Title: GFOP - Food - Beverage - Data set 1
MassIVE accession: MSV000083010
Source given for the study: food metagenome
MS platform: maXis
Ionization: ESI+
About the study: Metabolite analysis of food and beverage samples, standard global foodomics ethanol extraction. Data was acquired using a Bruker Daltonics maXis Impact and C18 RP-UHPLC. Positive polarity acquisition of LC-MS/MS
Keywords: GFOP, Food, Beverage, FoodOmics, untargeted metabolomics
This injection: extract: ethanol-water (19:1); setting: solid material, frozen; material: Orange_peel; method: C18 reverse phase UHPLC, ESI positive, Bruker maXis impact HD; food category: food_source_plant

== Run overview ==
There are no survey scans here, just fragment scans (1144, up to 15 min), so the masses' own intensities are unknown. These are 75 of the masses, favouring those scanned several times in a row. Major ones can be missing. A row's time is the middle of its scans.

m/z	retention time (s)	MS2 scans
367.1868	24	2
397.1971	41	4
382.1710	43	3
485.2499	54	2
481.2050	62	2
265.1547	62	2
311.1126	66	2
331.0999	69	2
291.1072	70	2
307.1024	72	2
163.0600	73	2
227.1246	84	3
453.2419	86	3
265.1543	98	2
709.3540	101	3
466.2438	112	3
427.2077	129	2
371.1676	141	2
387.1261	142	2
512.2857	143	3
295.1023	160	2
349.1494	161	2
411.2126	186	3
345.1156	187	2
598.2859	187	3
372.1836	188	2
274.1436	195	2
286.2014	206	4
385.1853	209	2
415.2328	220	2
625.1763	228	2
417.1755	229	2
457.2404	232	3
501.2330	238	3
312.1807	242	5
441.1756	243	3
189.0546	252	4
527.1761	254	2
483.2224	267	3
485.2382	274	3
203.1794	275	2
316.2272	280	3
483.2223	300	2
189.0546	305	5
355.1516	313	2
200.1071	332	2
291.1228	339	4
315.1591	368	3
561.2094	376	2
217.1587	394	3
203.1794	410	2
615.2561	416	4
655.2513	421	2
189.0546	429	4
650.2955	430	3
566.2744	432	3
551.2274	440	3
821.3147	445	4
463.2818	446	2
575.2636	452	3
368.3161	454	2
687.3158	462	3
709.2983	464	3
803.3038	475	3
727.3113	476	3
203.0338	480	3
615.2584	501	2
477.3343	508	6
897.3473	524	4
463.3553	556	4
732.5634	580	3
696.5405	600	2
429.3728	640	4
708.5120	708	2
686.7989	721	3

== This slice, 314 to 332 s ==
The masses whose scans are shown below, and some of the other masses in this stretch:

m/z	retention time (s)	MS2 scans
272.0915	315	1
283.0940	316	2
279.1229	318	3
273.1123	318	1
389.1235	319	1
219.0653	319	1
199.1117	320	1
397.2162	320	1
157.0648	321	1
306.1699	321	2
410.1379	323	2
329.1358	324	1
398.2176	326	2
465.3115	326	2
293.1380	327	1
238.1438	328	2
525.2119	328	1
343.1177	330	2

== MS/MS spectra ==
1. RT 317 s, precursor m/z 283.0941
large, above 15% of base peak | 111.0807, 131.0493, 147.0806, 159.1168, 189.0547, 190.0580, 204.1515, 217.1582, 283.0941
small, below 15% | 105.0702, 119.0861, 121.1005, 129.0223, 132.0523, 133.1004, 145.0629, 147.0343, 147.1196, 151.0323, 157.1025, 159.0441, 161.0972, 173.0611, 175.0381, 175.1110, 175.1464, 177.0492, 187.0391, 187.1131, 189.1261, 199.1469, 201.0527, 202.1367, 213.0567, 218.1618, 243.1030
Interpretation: Likely formula C15H16O4 ([M+Na]+, ion C15H16NaO4+).
Fragment ions:
  m/z 283.0941 C15H16NaO4+ (precursor)
  m/z 201.0527 C10H10NaO3+
  m/z 189.0547 C11H9O3+
  m/z 187.0391 C11H7O3+
  m/z 175.1110 C12H15O+
  m/z 175.0381 C10H7O3+
  m/z 159.1168 C12H15+
  m/z 159.0441 C10H7O2+
  m/z 147.0806 C10H11O+
  m/z 145.0629 C8H10NaO+
  m/z 133.1004 C10H13+
  m/z 131.0493 C9H7O+
  m/z 121.1005 C9H13+
  m/z 119.0861 C9H11+
  m/z 111.0807 C7H11O+
  m/z 105.0702 C8H9+
Chance of each structure for C15H16O4 [M+Na]+:
  Auraptenol, C=C(C)C(O)Cc1c(OC)ccc2ccc(=O)oc12, p=9%
  Meranzin, COc1ccc2ccc(=O)oc2c1CC1OC1(C)C, p=9%
  something else, p=82%

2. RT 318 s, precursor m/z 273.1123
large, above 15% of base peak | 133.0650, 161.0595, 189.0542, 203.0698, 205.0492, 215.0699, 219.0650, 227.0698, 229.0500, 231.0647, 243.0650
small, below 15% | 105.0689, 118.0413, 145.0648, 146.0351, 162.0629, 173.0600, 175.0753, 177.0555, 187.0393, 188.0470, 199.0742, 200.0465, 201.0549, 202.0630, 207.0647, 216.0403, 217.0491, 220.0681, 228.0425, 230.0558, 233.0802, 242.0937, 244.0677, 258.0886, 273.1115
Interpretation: Ion formula C16H17O4+; adduct and structure open. Class: Coumarins and derivatives.
Fragment ions:
  m/z 273.1115 C16H17O4+ (precursor)
  m/z 243.0650 C14H11O4+
  m/z 242.0937 C15H14O3+•
  m/z 233.0802 C13H13O4+
  m/z 231.0647 C13H11O4+
  m/z 229.0500 C13H9O4+
  m/z 227.0698 C14H11O3+
  m/z 219.0650 C12H11O4+
  m/z 217.0491 C12H9O4+
  m/z 215.0699 C13H11O3+
  m/z 207.0647 C11H11O4+
  m/z 205.0492 C11H9O4+
  m/z 203.0698 C12H11O3+
  m/z 201.0549 C12H9O3+
  m/z 189.0542 C11H9O3+
  m/z 188.0470 C11H8O3+•
  m/z 187.0393 C11H7O3+
  m/z 177.0555 C10H9O3+
  m/z 175.0753 C11H11O2+
  m/z 173.0600 C11H9O2+
  m/z 161.0595 C10H9O2+
  m/z 145.0648 C10H9O+
  m/z 133.0650 C9H9O+
  m/z 105.0689 C8H9+

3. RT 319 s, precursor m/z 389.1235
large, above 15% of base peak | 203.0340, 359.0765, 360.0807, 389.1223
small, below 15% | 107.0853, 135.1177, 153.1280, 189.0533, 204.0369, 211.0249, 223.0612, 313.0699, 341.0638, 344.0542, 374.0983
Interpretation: Likely 5-Demethylnobiletin, COc1ccc(-c2cc(=O)c3c(O)c(OC)c(OC)c(OC)c3o2)cc1OC or a close isomer (C20H20O8, [M+H]+). Class: Flavonoids.
Fragment ions:
  m/z 389.1223 C20H21O8+ (precursor)
  m/z 374.0983 C19H18O8+•
  m/z 359.0765 C18H15O8+
  m/z 313.0699 C17H13O6+
  m/z 203.0340 C11H7O4+
  m/z 135.1177 C10H15+
Chance of each structure for C20H20O8 [M+H]+:
  5-Demethylnobiletin, COc1ccc(-c2cc(=O)c3c(O)c(OC)c(OC)c(OC)c3o2)cc1OC, p=6%
  UNII-8YB4C23QVN, COc1ccc(-c2cc(=O)c3c(OC)c(OC)c(O)c(OC)c3o2)cc1OC, p=4%
  something else, p=90%

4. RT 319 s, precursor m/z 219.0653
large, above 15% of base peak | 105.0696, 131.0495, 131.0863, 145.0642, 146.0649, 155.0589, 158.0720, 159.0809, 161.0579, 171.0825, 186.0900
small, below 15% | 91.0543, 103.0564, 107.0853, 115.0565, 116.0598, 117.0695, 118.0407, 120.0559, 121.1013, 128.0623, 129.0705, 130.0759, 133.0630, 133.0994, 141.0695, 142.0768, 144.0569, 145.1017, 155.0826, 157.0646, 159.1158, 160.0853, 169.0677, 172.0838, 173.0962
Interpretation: Ion formula C12H11O4+; adduct and structure open.
Fragment ions:
  m/z 158.0720 C11H10O+•
  m/z 157.0646 C11H9O+
  m/z 145.0642 C10H9O+
  m/z 141.0695 C11H9+
  m/z 131.0863 C10H11+
  m/z 131.0495 C9H7O+
  m/z 129.0705 C10H9+
  m/z 128.0623 C10H8+•
  m/z 118.0407 C8H6O+•
  m/z 117.0695 C9H9+
  m/z 105.0696 C8H9+
  m/z 91.0543 C7H7+

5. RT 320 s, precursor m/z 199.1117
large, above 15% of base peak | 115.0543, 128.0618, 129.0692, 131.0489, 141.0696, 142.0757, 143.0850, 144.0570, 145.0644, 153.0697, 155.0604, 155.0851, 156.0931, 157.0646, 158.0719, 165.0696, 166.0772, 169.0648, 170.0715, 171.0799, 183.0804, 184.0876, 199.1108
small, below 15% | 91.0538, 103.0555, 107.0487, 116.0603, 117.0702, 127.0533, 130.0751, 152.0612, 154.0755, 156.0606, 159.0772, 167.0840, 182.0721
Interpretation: Ion formula C14H15O+; adduct and structure open.
Fragment ions:
  m/z 199.1108 C14H15O+ (precursor)
  m/z 184.0876 C13H12O+•
  m/z 183.0804 C13H11O+
  m/z 171.0799 C12H11O+
  m/z 169.0648 C12H9O+
  m/z 166.0772 C13H10+•
  m/z 165.0696 C13H9+
  m/z 158.0719 C11H10O+•
  m/z 157.0646 C11H9O+
  m/z 156.0931 C12H12+•
  m/z 155.0851 C12H11+
  m/z 153.0697 C12H9+
  m/z 152.0612 C12H8+•
  m/z 145.0644 C10H9O+
  m/z 144.0570 C10H8O+•
  m/z 143.0850 C11H11+
  m/z 141.0696 C11H9+
  m/z 131.0489 C9H7O+
  m/z 129.0692 C10H9+
  m/z 128.0618 C10H8+•
  m/z 127.0533 C10H7+
  m/z 117.0702 C9H9+
  m/z 115.0543 C9H7+
  m/z 107.0487 C7H7O+
  m/z 91.0538 C7H7+

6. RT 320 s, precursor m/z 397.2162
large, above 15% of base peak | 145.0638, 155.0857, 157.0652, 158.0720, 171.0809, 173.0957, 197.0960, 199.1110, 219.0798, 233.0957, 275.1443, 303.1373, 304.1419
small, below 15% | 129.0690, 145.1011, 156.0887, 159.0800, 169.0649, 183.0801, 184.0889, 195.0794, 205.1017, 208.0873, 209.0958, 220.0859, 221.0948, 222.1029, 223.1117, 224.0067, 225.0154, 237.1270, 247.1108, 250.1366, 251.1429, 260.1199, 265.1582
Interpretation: By mass alone: 159.0800 C11H11O+, 155.0857 C12H11+, 145.1011 C11H13+. No formula scored well. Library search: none.

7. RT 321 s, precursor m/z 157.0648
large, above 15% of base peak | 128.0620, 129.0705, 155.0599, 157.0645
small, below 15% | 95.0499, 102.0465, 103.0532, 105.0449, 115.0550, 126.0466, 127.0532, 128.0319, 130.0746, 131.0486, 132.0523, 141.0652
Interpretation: Ion formula C11H9O+; adduct and structure open.
Fragment ions:
  m/z 131.0486 C9H7O+
  m/z 129.0705 C10H9+
  m/z 128.0620 C10H8+•
  m/z 127.0532 C10H7+
  m/z 115.0550 C9H7+
  m/z 103.0532 C8H7+

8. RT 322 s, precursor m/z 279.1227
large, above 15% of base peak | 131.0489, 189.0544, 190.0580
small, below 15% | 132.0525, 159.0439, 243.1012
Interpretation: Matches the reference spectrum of Meranzin. Formula C15H18O5, ion [M+H]+, structure COc1ccc2ccc(=O)oc2c1CC(O)C(C)(C)O.
Fragment ions:
  m/z 243.1012 C15H15O3+
  m/z 189.0544 C11H9O3+
  m/z 159.0439 C10H7O2+
  m/z 131.0489 C9H7O+

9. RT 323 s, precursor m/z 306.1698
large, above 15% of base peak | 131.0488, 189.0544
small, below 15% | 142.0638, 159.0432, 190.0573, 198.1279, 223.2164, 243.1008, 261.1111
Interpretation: Ion formula C17H24NO4+; adduct and structure open. Class: Coumarins and derivatives.
Fragment ions:
  m/z 261.1111 C15H17O4+
  m/z 243.1008 C15H15O3+
  m/z 198.1279 C14H16N+
  m/z 189.0544 C11H9O3+
  m/z 159.0432 C10H7O2+
  m/z 131.0488 C9H7O+

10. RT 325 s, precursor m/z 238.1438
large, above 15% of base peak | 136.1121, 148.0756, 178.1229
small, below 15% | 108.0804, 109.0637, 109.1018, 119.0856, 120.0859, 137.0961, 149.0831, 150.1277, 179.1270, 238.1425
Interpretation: Likely formula C13H19NO3 ([M+H]+, ion C13H20NO3+).
Fragment ions:
  m/z 238.1425 C13H20NO3+ (precursor)
  m/z 178.1229 C11H16NO+
  m/z 150.1277 C10H16N+
  m/z 148.0756 C9H10NO+
  m/z 137.0961 C9H13O+
  m/z 136.1121 C9H14N+
  m/z 119.0856 C9H11+

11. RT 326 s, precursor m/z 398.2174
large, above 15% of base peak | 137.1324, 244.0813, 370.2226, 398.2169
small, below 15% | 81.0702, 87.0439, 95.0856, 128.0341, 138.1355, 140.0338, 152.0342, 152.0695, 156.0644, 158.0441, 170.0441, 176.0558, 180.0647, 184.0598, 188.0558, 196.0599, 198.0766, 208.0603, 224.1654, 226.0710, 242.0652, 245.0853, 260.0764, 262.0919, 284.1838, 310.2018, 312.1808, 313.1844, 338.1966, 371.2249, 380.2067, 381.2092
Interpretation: Ion formula C20H32NO7+; adduct and structure open.
Fragment ions:
  m/z 398.2169 C20H32NO7+ (precursor)
  m/z 380.2067 C20H30NO6+
  m/z 370.2226 C19H32NO6+
  m/z 338.1966 C18H28NO5+
  m/z 312.1808 C16H26NO5+
  m/z 310.2018 C17H28NO4+
  m/z 262.0919 C10H16NO7+
  m/z 260.0764 C10H14NO7+
  m/z 244.0813 C10H14NO6+
  m/z 242.0652 C10H12NO6+
  m/z 226.0710 C10H12NO5+
  m/z 208.0603 C10H10NO4+
  m/z 198.0766 C9H12NO4+
  m/z 196.0599 C9H10NO4+
  m/z 188.0558 C7H10NO5+
  m/z 184.0598 C8H10NO4+
  m/z 180.0647 C9H10NO3+
  m/z 176.0558 C6H10NO5+
  m/z 170.0441 C7H8NO4+
  m/z 158.0441 C6H8NO4+
  m/z 152.0342 C7H6NO3+
  m/z 140.0338 C6H6NO3+
  m/z 137.1324 C10H17+
  m/z 128.0341 C5H6NO3+
  m/z 95.0856 C7H11+
  m/z 87.0439 C4H7O2+
  m/z 81.0702 C6H9+

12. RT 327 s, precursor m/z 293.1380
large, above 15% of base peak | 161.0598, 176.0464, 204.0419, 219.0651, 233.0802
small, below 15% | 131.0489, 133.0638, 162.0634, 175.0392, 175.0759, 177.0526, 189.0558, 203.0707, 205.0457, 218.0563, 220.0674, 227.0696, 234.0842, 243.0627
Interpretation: Likely formula C16H20O5 ([M+H]+, ion C16H21O5+). Class: Coumarins and derivatives.
Fragment ions:
  m/z 233.0802 C13H13O4+
  m/z 219.0651 C12H11O4+
  m/z 204.0419 C11H8O4+•
  m/z 203.0707 C12H11O3+
  m/z 176.0464 C10H8O3+•
  m/z 175.0759 C11H11O2+
  m/z 175.0392 C10H7O3+
  m/z 161.0598 C10H9O2+
  m/z 133.0638 C9H9O+
  m/z 131.0489 C9H7O+

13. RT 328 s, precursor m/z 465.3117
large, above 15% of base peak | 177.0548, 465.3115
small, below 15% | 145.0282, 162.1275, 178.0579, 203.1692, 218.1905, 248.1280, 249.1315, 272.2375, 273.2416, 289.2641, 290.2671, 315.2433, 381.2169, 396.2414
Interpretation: Formula candidates: C29H41N2O3+, score 0.30. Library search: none.

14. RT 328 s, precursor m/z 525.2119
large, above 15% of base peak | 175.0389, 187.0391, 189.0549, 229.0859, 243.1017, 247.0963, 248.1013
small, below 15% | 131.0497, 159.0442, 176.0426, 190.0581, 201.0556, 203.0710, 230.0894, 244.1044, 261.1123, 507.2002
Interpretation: Likely formula C29H32O9 ([M+H]+, ion C29H33O9+). Class: Coumarins and derivatives.
Fragment ions:
  m/z 507.2002 C29H31O8+
  m/z 261.1123 C15H17O4+
  m/z 247.0963 C14H15O4+
  m/z 243.1017 C15H15O3+
  m/z 229.0859 C14H13O3+
  m/z 203.0710 C12H11O3+
  m/z 189.0549 C11H9O3+
  m/z 187.0391 C11H7O3+
  m/z 175.0389 C10H7O3+
Chance of each structure for C29H32O9 [M+H]+:
  COc1ccc2ccc(=O)oc2c1CC(OC(Cc1c(O)ccc2ccc(=O)oc12)C(C)(C)O)C(C)(C)O (in silico), p=16%
  something else, p=84%

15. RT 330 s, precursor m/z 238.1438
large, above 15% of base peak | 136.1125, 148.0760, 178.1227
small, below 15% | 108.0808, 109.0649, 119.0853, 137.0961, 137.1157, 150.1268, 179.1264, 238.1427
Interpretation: Likely formula C13H19NO3 ([M+H]+, ion C13H20NO3+).
Fragment ions:
  m/z 238.1427 C13H20NO3+ (precursor)
  m/z 178.1227 C11H16NO+
  m/z 150.1268 C10H16N+
  m/z 148.0760 C9H10NO+
  m/z 137.0961 C9H13O+
  m/z 136.1125 C9H14N+
  m/z 119.0853 C9H11+
  m/z 109.0649 C7H9O+
  m/z 108.0808 C7H10N+

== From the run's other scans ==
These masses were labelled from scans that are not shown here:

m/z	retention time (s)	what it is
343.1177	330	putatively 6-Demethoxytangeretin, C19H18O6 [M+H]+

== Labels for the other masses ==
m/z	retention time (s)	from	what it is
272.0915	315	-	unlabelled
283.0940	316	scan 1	probably C15H16O4 [M+Na]+
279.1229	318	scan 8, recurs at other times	putatively Meranzin, C15H18O5 [M+H]+ (perhaps background, or a peak's tail)
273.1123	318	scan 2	C16H17O4+
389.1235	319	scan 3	likely 5-Demethylnobiletin or an isomer, C20H20O8 [M+H]+
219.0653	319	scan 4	C12H11O4+
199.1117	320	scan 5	C14H15O+
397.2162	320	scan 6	unlabelled
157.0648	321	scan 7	C11H9O+
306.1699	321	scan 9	C17H24NO4+
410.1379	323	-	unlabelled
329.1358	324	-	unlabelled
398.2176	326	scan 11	C20H32NO7+
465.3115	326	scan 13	unlabelled
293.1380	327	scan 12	probably C16H20O5 [M+H]+
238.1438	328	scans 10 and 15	probably C13H19NO3 [M+H]+
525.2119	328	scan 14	probably C29H32O9 [M+H]+